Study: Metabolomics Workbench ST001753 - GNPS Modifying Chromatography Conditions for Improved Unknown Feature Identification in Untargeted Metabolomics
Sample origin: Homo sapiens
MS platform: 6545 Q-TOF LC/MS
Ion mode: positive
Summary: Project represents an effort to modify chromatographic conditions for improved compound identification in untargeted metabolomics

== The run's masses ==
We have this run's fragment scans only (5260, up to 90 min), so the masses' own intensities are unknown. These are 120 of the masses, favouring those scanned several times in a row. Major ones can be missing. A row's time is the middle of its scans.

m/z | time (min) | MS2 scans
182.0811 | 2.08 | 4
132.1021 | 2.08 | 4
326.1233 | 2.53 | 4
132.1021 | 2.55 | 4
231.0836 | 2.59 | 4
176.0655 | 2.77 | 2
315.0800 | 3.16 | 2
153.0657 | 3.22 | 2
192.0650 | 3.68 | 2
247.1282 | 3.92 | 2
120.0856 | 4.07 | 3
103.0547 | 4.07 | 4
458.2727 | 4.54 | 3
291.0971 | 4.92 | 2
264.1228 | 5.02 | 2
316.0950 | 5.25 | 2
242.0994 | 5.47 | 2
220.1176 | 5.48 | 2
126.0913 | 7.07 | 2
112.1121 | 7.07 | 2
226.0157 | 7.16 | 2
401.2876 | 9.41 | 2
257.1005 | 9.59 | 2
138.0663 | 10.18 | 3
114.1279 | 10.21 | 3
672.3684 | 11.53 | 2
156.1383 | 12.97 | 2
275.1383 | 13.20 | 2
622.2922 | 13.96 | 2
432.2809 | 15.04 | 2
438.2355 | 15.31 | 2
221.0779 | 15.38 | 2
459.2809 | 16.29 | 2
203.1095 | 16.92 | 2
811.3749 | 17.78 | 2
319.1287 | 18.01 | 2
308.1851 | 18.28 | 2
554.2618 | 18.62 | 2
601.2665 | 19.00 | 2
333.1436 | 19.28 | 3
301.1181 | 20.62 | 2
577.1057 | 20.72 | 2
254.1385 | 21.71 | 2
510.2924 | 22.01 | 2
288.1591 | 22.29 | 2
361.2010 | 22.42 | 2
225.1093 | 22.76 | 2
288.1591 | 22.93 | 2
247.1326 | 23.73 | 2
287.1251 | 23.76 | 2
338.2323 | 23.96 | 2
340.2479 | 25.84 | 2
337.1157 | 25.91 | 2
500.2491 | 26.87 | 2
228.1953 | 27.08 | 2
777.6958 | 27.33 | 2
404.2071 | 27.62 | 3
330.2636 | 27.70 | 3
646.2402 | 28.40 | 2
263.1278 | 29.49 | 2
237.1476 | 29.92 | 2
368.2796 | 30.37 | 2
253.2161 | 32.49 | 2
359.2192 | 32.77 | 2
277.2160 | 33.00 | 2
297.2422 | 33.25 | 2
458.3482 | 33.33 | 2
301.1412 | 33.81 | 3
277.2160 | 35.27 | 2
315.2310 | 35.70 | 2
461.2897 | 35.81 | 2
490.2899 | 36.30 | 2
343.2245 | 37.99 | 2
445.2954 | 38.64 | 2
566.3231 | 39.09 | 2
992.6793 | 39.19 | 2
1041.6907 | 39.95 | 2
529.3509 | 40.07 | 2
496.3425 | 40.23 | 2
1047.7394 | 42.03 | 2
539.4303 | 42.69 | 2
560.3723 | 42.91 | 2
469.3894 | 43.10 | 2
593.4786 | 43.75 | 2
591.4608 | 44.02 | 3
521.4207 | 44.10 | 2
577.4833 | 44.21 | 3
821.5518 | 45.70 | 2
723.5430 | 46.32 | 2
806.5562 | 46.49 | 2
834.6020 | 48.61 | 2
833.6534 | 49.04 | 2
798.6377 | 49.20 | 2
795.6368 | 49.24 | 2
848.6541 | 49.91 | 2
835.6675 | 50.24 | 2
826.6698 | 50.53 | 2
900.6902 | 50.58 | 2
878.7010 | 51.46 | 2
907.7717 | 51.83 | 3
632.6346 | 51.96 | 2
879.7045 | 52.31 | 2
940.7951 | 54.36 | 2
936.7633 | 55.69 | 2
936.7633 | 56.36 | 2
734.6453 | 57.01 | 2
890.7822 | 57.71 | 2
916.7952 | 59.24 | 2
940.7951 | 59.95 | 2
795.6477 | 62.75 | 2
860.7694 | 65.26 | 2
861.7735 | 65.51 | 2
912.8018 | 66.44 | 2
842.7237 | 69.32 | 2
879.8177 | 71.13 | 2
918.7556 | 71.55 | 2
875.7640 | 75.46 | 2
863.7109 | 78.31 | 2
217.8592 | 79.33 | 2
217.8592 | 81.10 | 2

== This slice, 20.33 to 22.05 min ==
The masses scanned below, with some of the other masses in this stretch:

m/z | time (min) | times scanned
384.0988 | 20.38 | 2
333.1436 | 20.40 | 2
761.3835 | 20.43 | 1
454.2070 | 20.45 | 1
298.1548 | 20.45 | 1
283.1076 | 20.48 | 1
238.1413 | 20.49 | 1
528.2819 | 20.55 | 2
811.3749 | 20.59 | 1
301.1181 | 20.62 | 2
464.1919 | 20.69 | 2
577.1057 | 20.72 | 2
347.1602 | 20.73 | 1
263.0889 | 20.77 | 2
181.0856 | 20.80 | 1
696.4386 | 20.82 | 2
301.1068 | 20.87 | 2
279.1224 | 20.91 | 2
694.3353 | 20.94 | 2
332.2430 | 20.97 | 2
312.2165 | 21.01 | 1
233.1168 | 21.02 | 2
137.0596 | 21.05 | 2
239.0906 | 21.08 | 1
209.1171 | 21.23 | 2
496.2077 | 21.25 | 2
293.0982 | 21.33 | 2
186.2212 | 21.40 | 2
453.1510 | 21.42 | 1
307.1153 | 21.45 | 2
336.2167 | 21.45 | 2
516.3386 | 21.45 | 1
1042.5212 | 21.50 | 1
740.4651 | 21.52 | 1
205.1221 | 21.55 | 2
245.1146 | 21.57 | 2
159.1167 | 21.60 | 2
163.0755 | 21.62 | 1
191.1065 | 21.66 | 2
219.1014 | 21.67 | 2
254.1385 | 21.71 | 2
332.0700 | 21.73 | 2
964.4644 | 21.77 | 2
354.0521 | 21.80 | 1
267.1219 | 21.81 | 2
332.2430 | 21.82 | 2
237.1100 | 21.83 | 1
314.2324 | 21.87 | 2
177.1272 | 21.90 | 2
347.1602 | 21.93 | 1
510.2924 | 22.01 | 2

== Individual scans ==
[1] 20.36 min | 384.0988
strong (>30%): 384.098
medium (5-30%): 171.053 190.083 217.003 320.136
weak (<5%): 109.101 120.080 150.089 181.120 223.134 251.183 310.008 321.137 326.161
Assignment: [M+Na]+ of C17H19N3O4S, probably Omeprazole sulfone, COc1ccc2nc(S(=O)(=O)Cc3ncc(C)c(OC)c3C)[nH]c2c1.
Fragment ions: 109.101: C8H13+; 120.080: C8H10N+; 150.089: C7H13NNaO+; 171.053: C8H8N2NaO+; 190.083: C9H13NNaO2+; 217.003: C8H6N2NaO2S+; 320.136: C17H19N3NaO2+ (O2S lost); 384.098: C17H19N3NaO4S+ (precursor)
Candidates for C17H19N3O4S [M+Na]+, with the chance of each: Omeprazole sulfone, COc1ccc2nc(S(=O)(=O)Cc3ncc(C)c(OC)c3C)[nH]c2c1 (84%); 5-hydroxyomeprazole, COc1ccc2nc([S+]([O-])Cc3ncc(CO)c(OC)c3C)[nH]c2c1 (5%); other (11%)

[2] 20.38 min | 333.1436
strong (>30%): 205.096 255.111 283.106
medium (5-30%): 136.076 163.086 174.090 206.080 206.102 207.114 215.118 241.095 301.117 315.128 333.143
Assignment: Ion formula probably C17H21N2O5+.
Fragment ions: 136.076: C8H10NO+; 163.086: C9H11N2O+; 174.090: C11H12NO+; 205.096: C11H13N2O2+; 206.080: C11H12NO3+; 215.118: C13H15N2O+; 241.095: C14H13N2O2+ (C3H8O3 lost); 255.111: C15H15N2O2+ (C2H6O3 lost); 283.106: C16H15N2O3+; 301.117: C16H17N2O4+ (CH4O lost); 333.143: C17H21N2O5+ (precursor)

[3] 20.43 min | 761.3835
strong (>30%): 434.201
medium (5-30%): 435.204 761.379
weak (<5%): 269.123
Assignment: Ion formula probably C35H53N8O11+.
Candidates for C35H52N8O11 [M+H]+, with the chance of each: CCC(C)C(NC(=O)C(N)CC(=O)O)C(=O)NC(C(=O)N1CCCC1C(=O)NCC(=O)NC(CC(N)=O)C(=O)NC(Cc1ccccc1)C(=O)O)C(C)C (in silico) (10%); other (90%)

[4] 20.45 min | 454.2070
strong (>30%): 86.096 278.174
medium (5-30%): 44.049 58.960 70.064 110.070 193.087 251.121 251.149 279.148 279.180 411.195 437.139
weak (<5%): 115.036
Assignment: Ion formula probably C22H32NO9+.
Fragment ions: 44.049: C2H6N+; 70.064: C4H8N+; 86.096: C5H12N+; 251.149: C11H23O6+; 278.174: C16H24NO3+

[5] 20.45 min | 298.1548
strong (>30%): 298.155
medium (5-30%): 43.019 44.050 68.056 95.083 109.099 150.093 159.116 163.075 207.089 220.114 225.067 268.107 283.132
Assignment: Ion formula probably C17H20N3O2+.

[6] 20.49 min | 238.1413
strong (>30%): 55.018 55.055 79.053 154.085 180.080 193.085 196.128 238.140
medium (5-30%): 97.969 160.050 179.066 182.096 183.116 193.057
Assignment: Neutral losses: C3H9N to 179.066. Fragments with one fitting formula: 79.053 C6H7+, 55.055 C4H7+, 55.018 C3H3O+. No formula scored well. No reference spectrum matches.

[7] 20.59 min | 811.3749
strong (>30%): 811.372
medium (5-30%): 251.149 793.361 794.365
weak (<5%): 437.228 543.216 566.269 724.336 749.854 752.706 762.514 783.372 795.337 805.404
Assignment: Neutral losses: H2O to 793.361. No formula scored well. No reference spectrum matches.

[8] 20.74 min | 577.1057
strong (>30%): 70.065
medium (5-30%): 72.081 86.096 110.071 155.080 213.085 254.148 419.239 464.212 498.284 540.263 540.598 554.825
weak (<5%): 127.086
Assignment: Fragments with one fitting formula: 110.071 C5H8N3+, 86.096 C5H12N+, 72.081 C4H10N+, 70.065 C4H8N+. Often a marker: 86.096 (leucine or isoleucine immonium), 70.065 (proline immonium); isomers are possible. Candidate ion formulas, none certain: C15H27N6O14P2+, score 0.15. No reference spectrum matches.

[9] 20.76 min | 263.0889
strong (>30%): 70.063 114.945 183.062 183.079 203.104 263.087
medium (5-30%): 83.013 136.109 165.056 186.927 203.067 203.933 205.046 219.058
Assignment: Ion formula probably C12H16NaO5+.

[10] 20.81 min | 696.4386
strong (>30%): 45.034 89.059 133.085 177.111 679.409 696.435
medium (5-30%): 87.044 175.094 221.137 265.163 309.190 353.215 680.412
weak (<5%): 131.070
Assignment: [M+NH4]+ of C30H62O16, probably HO-PEG15-OH, OCCOCCOCCOCCOCCOCCOCCOCCOCCOCCOCCOCCOCCOCCOCCO.
Fragment ions: 45.034: C2H5O+; 87.044: C4H7O2+; 89.059: C4H9O2+; 131.070: C6H11O3+; 133.085: C6H13O3+; 177.111: C8H17O4+; 221.137: C10H21O5+; 265.163: C12H25O6+; 309.190: C14H29O7+; 353.215: C16H33O8+; 679.409: C30H63O16+ (NH3 lost); 696.435: C30H66NO16+ (precursor)
Candidates for C30H62O16 [M+NH4]+, with the chance of each: HO-PEG15-OH, OCCOCCOCCOCCOCCOCCOCCOCCOCCOCCOCCOCCOCCOCCOCCO (75%); other (25%)

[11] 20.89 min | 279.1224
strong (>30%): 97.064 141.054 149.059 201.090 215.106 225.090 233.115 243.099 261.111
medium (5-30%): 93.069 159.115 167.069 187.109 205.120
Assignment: The ion is C15H19O5+.
Fragment ions: 93.069: C7H9+; 97.064: C6H9O+; 141.054: C7H9O3+; 149.059: C9H9O2+; 159.115: C12H15+; 167.069: C9H11O3+; 201.090: C13H13O2+ (C2H6O3 lost); 215.106: C14H15O2+ (CH2O2 + H2O lost); 225.090: C15H13O2+ (3 H2O lost); 261.111: C15H17O4+ (H2O lost)

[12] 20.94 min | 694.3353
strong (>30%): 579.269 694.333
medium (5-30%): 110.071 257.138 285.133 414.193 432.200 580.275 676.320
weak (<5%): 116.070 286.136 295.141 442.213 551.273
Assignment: Ion C38H44N7O6+, likely [M+H]+ of C38H43N7O6; structure open.
Fragment ions: 110.071: C5H8N3+; 116.070: C5H10NO2+; 257.138: C13H21O5+; 432.200: C24H26N5O3+; 551.273: C32H35N6O3+; 579.269: C33H35N6O4+; 676.320: C38H42N7O5+ (H2O lost); 694.333: C38H44N7O6+ (precursor)

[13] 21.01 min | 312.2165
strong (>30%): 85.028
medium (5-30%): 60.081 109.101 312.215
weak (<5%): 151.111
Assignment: The ion is C17H30NO4+.
Fragment ions: 60.081: C3H10N+; 85.028: C4H5O2+; 109.101: C8H13+; 151.111: C10H15O+; 312.215: C17H30NO4+ (precursor)

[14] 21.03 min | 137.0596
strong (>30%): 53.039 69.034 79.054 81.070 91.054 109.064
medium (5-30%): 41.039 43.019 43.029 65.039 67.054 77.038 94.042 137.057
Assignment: The ion is C8H9O2+.
Fragment ions: 41.039: C3H5+ (C5H4O2 lost); 43.019: C2H3O+ (C6H6O lost); 53.039: C4H5+ (C4H4O2 lost); 65.039: C5H5+ (C3H4O2 lost); 67.054: C5H7+ (C3H2O2 lost); 69.034: C4H5O+ (C4H4O lost); 77.038: C6H5+ (C2H4O2 lost); 79.054: C6H7+ (C2H2O2 lost); 81.070: C6H9+ (C2O2 lost); 91.054: C7H7+ (CH2O2 lost); 109.064: C7H9O+ (CO lost)

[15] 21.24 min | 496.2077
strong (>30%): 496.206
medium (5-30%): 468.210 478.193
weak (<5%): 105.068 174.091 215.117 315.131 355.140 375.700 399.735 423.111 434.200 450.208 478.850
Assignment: Ion formula probably C26H30N3O7+.

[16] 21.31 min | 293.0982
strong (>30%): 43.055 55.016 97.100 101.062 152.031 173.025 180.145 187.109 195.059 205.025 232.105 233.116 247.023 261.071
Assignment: Neutral losses: CH4O to 261.071. Fragments with one fitting formula: 43.055 C3H7+. No formula scored well. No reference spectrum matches.

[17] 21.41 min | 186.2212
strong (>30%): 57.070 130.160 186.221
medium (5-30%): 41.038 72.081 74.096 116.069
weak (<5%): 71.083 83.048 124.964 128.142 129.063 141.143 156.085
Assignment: The ion is C12H28N+. A better scan would help confirm this.
Fragment ions: 41.038: C3H5+; 57.070: C4H9+; 72.081: C4H10N+; 74.096: C4H12N+; 130.160: C8H20N+ (C4H8 lost); 186.221: C12H28N+ (precursor)

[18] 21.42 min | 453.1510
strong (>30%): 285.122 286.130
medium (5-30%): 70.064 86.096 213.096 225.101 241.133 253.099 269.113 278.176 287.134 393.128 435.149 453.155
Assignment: Neutral losses: C2H4O2 to 393.128. Fragments with one fitting formula: 86.096 C5H12N+. No formula scored well. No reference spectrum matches.

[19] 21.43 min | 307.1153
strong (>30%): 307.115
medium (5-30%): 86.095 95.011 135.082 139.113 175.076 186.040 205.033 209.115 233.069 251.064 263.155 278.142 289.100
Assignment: No formula scored well. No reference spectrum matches.

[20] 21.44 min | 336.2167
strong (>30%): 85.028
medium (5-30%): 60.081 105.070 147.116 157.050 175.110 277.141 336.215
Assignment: The ion is C19H30NO4+. Class: Fatty Acyls.
Fragment ions: 60.081: C3H10N+; 85.028: C4H5O2+; 105.070: C8H9+; 147.116: C11H15+; 157.050: C7H9O4+; 336.215: C19H30NO4+ (precursor)

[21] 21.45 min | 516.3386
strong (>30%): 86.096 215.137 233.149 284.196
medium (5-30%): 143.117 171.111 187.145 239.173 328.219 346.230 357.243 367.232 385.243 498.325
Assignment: Ion C24H46N5O7+, likely [M+H]+ of C24H45N5O7; structure open.
Fragment ions: 86.096: C5H12N+; 143.117: C7H15N2O+; 233.149: C10H21N2O4+; 239.173: C11H21N5O+•; 284.196: C14H26N3O3+; 328.219: C11H30N5O6+; 367.232: C18H31N4O4+; 385.243: C18H33N4O5+; 498.325: C24H44N5O6+ (H2O lost)

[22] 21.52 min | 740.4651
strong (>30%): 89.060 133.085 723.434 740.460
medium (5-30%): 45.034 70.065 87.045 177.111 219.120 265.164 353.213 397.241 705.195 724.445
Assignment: Tentatively HO-PEG16-OH, OCCOCCOCCOCCOCCOCCOCCOCCOCCOCCOCCOCCOCCOCCOCCOCCO (C32H66O17, [M+NH4]+).
Fragment ions: 45.034: C2H5O+; 87.045: C4H7O2+; 89.060: C4H9O2+; 133.085: C6H13O3+; 177.111: C8H17O4+; 265.164: C12H25O6+; 397.241: C18H37O9+; 723.434: C32H67O17+ (NH3 lost); 740.460: C32H70NO17+ (precursor)
Candidates for C32H66O17 [M+NH4]+, with the chance of each: HO-PEG16-OH, OCCOCCOCCOCCOCCOCCOCCOCCOCCOCCOCCOCCOCCOCCOCCOCCO (66%); other (34%)

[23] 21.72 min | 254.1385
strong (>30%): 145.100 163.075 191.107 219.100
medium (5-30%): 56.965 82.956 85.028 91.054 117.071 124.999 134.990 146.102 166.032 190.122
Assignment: Neutral losses: H2O + NH3 to 219.100, CH2O2 + H2O to 190.122, C3H9NO2 to 163.075. Fragments with one fitting formula: 91.054 C7H7+, 85.028 C4H5O2+. No formula scored well. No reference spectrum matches.

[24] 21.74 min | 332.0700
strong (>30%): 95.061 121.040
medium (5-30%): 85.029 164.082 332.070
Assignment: Ion formula probably C15H14N3O4S+. This ion alone may not settle the call.

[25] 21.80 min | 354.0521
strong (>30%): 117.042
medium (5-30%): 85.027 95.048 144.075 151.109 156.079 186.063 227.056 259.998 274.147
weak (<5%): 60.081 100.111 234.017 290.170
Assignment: Tentatively Piroxicam, CN1C(C(=O)Nc2ccccn2)=C(O)c2ccccc2S1(=O)=O (C15H13N3O4S, [M+Na]+).
Fragment ions: 85.027: C4H5O2+; 117.042: C5H6N2Na+; 186.063: C8H9N3NaO+; 227.056: C14H8N2Na+; 259.998: C10H7NNaO4S+ (C5H6N2 lost)
Candidates for C15H13N3O4S [M+Na]+, with the chance of each: Piroxicam, CN1C(C(=O)Nc2ccccn2)=C(O)c2ccccc2S1(=O)=O (66%); other (34%)

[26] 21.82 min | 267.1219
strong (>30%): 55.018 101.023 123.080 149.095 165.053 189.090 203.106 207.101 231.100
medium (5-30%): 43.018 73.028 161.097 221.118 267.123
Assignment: Ion formula probably C14H19O5+.
Fragment ions: 43.018: C2H3O+; 55.018: C3H3O+; 73.028: C3H5O2+; 101.023: C4H5O3+; 123.080: C8H11O+; 149.095: C10H13O+; 189.090: C12H13O2+ (C2H6O3 lost); 203.106: C13H15O2+ (CH2O2 + H2O lost); 207.101: C12H15O3+ (C2H4O2 lost); 267.123: C14H19O5+ (precursor)

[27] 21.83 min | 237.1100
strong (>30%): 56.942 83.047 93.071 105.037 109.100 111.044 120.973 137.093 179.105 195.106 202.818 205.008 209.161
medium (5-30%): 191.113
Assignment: Ion formula probably C11H18NaO4+.

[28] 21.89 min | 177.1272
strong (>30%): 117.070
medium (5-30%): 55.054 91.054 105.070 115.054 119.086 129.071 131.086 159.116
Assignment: The ion is C12H17O+.
Fragment ions: 55.054: C4H7+; 91.054: C7H7+ (C5H10O lost); 105.070: C8H9+ (C4H8O lost); 115.054: C9H7+; 117.070: C9H9+ (C3H8O lost); 119.086: C9H11+ (C3H6O lost); 129.071: C10H9+; 131.086: C10H11+ (C2H6O lost); 159.116: C12H15+ (H2O lost)

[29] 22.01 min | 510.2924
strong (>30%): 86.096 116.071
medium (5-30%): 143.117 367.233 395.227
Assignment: Ion C24H40N5O7+, likely [M+H]+ of C24H39N5O7; structure open.
Fragment ions: 86.096: C5H12N+; 116.071: C5H10NO2+; 143.117: C7H15N2O+; 367.233: C18H31N4O4+; 395.227: C19H31N4O5+

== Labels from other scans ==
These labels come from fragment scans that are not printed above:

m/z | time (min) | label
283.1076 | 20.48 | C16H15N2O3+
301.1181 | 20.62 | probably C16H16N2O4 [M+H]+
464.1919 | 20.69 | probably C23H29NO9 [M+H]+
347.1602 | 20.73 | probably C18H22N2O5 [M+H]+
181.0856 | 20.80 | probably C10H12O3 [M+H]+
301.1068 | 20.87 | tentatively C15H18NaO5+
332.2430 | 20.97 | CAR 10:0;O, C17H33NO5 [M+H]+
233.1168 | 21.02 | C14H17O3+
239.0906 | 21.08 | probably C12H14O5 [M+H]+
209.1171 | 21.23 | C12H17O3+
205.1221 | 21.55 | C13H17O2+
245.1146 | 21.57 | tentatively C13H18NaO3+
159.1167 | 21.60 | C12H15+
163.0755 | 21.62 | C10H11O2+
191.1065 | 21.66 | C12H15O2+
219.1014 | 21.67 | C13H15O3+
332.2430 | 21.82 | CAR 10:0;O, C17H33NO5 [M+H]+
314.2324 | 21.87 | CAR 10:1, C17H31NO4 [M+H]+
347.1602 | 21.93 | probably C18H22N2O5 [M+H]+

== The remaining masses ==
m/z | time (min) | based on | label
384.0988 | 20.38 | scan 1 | likely Omeprazole sulfone, C17H19N3O4S [M+Na]+
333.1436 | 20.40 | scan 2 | tentatively C17H21N2O5+
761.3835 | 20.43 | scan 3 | tentatively C35H53N8O11+
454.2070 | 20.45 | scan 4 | tentatively C22H32NO9+
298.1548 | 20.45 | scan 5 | tentatively C17H20N3O2+
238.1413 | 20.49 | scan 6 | unknown
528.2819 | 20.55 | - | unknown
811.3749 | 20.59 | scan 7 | unknown
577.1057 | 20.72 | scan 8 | unknown
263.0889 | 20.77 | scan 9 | tentatively C12H16NaO5+
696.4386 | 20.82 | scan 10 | likely HO-PEG15-OH, C30H62O16 [M+NH4]+, usually a lab contaminant
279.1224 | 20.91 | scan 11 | C15H19O5+
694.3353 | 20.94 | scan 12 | probably C38H43N7O6 [M+H]+
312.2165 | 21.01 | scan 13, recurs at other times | C17H30NO4+ (perhaps background, or a peak's tail)
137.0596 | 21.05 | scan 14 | C8H9O2+
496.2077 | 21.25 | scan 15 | tentatively C26H30N3O7+
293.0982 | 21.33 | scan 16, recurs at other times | unknown (perhaps background, or a peak's tail)
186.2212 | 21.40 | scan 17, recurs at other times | probably C12H28N+ (perhaps background, or a peak's tail)
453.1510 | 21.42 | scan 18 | unknown
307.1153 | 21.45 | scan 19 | unknown
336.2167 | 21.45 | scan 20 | C19H30NO4+
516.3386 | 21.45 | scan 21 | probably C24H45N5O7 [M+H]+
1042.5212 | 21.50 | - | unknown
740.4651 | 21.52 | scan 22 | tentatively HO-PEG16-OH, C32H66O17 [M+NH4]+, usually a lab contaminant
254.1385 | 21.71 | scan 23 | unknown
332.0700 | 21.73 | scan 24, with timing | probably [M+H]+ of the molecule that gives 354.0521 (tentatively Piroxicam)
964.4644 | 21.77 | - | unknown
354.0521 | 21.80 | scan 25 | tentatively Piroxicam, C15H13N3O4S [M+Na]+
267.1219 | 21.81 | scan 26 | tentatively C14H19O5+
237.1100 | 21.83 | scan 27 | tentatively C11H18NaO4+
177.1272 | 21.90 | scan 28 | C12H17O+
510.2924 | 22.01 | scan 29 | probably C24H39N5O7 [M+H]+

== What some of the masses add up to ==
- At 21.80 min, 2 masses probably come from one molecule, tentatively Piroxicam (C15H13N3O4S): 354.0521 [M+Na]+ and 332.0700 [M+H]+.